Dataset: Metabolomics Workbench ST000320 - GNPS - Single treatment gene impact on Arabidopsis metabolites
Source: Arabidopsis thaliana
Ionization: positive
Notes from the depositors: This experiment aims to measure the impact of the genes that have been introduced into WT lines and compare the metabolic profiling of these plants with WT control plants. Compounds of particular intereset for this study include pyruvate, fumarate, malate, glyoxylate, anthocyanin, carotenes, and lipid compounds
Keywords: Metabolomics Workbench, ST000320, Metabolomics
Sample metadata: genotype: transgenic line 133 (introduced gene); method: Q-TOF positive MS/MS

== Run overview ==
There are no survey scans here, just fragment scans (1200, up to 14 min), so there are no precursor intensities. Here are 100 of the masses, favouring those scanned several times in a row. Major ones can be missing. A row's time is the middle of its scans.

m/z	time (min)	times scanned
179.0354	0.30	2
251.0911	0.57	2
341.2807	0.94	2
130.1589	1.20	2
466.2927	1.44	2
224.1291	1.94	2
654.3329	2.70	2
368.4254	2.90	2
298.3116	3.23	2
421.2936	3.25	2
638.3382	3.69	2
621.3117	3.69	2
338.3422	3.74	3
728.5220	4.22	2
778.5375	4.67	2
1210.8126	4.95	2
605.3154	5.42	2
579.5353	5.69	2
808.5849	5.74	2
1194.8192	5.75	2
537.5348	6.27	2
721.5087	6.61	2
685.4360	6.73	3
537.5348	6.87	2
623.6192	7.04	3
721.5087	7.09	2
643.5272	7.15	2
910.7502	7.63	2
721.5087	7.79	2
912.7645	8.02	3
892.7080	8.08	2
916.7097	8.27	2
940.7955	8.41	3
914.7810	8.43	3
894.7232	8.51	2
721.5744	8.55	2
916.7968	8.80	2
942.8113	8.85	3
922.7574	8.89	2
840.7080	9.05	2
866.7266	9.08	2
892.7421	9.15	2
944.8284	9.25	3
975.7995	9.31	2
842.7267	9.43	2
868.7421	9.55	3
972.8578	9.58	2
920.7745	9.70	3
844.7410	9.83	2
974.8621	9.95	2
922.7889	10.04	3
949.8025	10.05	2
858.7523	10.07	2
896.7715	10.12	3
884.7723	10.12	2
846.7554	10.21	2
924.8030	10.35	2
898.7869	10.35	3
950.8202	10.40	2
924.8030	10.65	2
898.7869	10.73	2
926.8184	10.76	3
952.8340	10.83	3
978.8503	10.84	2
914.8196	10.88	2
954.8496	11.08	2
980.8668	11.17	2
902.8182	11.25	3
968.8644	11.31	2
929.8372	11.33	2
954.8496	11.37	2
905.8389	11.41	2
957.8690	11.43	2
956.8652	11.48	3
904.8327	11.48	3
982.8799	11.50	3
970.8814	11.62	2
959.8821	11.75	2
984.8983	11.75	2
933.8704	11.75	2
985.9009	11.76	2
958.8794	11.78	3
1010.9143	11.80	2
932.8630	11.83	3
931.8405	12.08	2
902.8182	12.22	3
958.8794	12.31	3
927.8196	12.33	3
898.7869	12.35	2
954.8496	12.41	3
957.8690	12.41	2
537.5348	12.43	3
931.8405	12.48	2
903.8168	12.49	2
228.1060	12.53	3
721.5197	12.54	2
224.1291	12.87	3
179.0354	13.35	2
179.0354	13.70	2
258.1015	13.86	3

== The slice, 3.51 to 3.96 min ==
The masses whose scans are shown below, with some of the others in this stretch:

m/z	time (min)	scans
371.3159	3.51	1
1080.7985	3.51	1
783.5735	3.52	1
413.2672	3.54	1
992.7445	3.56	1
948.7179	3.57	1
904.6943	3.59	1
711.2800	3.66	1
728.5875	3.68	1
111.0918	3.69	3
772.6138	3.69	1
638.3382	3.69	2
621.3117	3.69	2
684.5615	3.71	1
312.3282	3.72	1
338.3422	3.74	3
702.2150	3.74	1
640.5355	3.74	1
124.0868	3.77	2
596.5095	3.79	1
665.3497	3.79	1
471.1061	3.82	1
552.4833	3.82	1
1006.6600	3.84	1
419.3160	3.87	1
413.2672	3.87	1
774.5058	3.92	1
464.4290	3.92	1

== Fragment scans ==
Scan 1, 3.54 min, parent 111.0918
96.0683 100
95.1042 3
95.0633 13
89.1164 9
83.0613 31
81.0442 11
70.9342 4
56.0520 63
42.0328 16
The ion is C6H11N2+. Class: Azoles.
Assigned peaks: 42.0328 = C2H4N+ (loss of C4H7N) | 81.0442 = C4H5N2+ (loss of C2H6)

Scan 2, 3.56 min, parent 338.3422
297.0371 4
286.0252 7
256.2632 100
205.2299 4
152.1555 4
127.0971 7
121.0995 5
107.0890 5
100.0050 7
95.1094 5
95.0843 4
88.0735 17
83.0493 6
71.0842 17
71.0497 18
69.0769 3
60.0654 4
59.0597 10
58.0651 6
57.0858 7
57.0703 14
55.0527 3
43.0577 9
Ion C22H44NO+, likely [M+H]+ of C22H43NO; structure open.
Assigned peaks: 57.0703 = C4H9+ | 58.0651 = C3H8N+ | 71.0497 = C4H7O+ | 83.0493 = C5H7O+ | 256.2632 = C16H34NO+ (loss of C6H10)

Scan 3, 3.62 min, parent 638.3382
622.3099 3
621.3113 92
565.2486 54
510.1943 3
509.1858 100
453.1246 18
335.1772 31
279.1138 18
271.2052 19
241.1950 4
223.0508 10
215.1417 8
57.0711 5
Ion formula probably C33H54NO7P2+.
Chance of each structure for C33H50O7P2 [M+NH4]+: CC(C)(C)c1ccc(OP2OCC3(CO2)COP(=O)(Oc2ccc(C(C)(C)C)cc2C(C)(C)C)OC3)c(C(C)(C)C)c1 0.39 | other 0.61
Assigned peaks: 215.1417 = C15H19O+ | 223.0508 = C11H12O3P+ | 271.2052 = C19H27O+ | 279.1138 = C15H20O3P+ | 509.1858 = C25H35O7P2+ (loss of C8H19N) | 565.2486 = C29H43O7P2+ (loss of C4H11N) | 621.3113 = C33H51O7P2+ (loss of NH3)

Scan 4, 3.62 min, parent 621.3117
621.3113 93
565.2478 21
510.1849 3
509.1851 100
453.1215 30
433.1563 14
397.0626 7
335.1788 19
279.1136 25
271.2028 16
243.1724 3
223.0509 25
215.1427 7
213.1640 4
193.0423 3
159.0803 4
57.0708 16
The ion is C33H51O7P2+. Class: Benzene and substituted derivatives.
Assigned peaks: 213.1640 = C16H21+ | 215.1427 = C15H19O+ | 223.0509 = C11H12O3P+ | 279.1136 = C15H20O3P+ | 335.1788 = C26H23+ | 453.1215 = C21H27O7P2+ (loss of C12H24) | 509.1851 = C25H35O7P2+ (loss of C8H16) | 565.2478 = C29H43O7P2+ (loss of C4H8) | 621.3113 = C33H51O7P2+ (precursor)

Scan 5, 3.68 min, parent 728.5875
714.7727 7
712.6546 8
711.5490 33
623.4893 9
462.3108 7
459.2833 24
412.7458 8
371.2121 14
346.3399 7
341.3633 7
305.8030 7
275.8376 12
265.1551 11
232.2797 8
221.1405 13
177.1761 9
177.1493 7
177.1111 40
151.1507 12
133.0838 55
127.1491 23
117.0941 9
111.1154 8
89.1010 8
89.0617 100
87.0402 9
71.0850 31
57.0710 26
Ion formula probably C38H82NO11+. This scan alone may not settle the call.

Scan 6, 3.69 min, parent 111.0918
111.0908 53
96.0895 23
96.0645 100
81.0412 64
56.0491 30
The ion is C6H11N2+. Much of the strong signal is not assigned to this ion.

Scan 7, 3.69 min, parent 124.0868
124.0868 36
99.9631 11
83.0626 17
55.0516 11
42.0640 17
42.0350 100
Ion formula probably C6H10N3+.

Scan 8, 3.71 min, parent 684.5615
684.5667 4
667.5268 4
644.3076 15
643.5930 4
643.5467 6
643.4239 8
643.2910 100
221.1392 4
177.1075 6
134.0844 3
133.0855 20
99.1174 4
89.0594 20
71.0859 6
Ion formula probably C36H78NO10+. Much of the strong signal is not assigned to this ion.

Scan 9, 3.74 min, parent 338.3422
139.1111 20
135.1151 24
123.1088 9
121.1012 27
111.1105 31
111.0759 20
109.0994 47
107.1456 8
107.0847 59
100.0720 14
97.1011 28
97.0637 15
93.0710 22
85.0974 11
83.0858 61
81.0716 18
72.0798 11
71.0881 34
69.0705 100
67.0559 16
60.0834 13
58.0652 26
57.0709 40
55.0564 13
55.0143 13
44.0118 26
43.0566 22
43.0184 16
The ion is C22H44NO+.
Assigned peaks: 43.0184 = C2H3O+ | 58.0652 = C3H8N+ | 69.0705 = C5H9+ | 72.0798 = C4H10N+ | 83.0858 = C6H11+ | 97.0637 = C6H9O+ | 97.1011 = C7H13+ | 107.0847 = C8H11+ | 121.1012 = C9H13+ | 139.1111 = C9H15O+ (loss of C13H29N)

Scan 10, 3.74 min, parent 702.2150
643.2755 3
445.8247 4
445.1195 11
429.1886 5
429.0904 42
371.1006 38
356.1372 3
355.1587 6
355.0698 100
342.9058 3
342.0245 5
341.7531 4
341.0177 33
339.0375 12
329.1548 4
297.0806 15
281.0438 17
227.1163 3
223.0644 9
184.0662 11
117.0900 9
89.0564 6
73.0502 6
Reads as siloxane background ion.

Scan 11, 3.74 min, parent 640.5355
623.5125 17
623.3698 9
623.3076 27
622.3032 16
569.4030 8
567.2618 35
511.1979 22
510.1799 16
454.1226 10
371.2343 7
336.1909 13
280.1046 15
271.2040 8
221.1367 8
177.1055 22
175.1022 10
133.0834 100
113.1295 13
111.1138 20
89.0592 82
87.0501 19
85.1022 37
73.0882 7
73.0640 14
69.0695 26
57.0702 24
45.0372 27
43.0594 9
Ion C34H74NO9+, likely [M+NH4]+ of C34H70O9; structure open. Much of the strong signal is not assigned to this ion.

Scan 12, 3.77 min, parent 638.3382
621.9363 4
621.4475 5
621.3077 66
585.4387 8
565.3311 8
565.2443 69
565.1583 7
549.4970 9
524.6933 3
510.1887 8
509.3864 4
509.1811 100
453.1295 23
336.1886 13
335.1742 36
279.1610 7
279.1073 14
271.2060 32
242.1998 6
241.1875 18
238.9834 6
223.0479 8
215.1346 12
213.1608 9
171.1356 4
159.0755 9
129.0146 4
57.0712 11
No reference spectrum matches. No confident formula. Mass differences fit NH3 to 621.3077. Small ions: 159.0755 C6H11N2O3+.

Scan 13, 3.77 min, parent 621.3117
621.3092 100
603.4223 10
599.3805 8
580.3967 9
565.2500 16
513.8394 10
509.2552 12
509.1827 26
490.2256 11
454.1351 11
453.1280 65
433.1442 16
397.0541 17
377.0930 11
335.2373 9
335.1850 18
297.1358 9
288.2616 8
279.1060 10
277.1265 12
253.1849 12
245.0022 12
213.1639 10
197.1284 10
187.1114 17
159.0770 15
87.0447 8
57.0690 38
The ion is C33H51O7P2+. This scan alone may not settle the call.

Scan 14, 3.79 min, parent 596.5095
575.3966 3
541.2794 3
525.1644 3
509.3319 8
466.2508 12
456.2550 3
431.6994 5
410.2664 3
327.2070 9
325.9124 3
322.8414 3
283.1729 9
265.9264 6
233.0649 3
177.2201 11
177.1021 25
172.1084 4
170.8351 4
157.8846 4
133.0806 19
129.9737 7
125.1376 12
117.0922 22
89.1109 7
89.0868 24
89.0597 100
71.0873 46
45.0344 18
Ion C32H70NO8+, likely [M+NH4]+ of C32H66O8; structure open. Much of the strong signal is not assigned to this ion.

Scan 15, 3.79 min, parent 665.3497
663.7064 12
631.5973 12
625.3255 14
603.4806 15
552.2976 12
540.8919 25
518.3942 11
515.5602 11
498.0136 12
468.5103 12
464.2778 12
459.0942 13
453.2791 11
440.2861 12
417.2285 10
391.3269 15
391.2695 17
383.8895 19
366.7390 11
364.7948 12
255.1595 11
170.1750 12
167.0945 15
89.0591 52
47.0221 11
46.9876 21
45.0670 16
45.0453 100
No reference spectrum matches. Candidate ion formulas, none certain: C30H53N2O14+ 0.12. Small ions: 89.0591 C4H9O2+. Commonly read as 89.0591 (polyethylene glycol unit), though other structures fit.

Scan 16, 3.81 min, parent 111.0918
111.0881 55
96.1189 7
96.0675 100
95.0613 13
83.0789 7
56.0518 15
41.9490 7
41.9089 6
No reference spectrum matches. Candidate ion formulas, none certain: C6H11N2+ 0.14.

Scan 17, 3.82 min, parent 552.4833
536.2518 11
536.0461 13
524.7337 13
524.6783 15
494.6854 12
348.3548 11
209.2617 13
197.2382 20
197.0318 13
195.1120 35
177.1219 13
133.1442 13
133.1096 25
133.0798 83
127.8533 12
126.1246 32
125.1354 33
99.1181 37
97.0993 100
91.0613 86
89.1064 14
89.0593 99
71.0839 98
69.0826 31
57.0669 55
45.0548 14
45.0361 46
Ion formula probably C30H66NO7+. Much of the strong signal is not assigned to this ion.

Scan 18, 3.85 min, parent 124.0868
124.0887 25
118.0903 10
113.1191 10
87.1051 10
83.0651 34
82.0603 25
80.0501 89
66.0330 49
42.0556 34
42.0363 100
Ion C6H10N3+, likely [M+H]+ of C6H9N3; structure open. Much of the strong signal is not assigned to this ion.

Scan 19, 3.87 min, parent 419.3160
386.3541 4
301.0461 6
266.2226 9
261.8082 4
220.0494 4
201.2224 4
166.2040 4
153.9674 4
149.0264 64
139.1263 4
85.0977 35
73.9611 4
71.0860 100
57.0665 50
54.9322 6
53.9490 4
The ion is C26H43O4+. This scan alone may not settle the call. Much of the strong signal is not assigned to this ion.

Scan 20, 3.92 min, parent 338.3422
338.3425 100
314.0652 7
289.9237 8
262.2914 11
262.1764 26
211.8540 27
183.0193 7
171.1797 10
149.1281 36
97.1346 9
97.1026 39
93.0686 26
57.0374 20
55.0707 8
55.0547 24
The ion is C22H44NO+. This scan alone may not settle the call.

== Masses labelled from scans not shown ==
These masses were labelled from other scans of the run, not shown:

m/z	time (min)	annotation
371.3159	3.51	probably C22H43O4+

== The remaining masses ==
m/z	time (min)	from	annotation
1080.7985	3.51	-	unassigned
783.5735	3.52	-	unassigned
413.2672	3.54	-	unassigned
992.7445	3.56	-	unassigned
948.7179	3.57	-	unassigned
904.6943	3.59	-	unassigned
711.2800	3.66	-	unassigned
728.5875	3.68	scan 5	tentatively C38H82NO11+
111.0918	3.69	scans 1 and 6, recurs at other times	C6H11N2+ (perhaps background, or a peak's tail)
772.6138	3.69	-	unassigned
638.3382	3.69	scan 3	tentatively C33H54NO7P2+
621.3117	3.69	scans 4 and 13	C33H51O7P2+
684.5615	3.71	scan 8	tentatively C36H78NO10+ (the spectrum may be mixed)
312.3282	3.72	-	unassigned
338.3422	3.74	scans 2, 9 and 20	probably C22H43NO [M+H]+
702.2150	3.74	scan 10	probably a siloxane background ion
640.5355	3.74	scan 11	probably C34H70O9 [M+NH4]+ (the spectrum may be mixed)
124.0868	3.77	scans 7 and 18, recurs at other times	probably C6H9N3 [M+H]+ (the spectrum may be mixed) (perhaps background, or a peak's tail)
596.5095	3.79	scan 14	probably C32H66O8 [M+NH4]+ (the spectrum may be mixed)
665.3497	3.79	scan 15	unassigned
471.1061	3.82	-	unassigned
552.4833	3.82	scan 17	tentatively C30H66NO7+ (the spectrum may be mixed)
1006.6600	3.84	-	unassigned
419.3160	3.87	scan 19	probably C26H43O4+ (the spectrum may be mixed)
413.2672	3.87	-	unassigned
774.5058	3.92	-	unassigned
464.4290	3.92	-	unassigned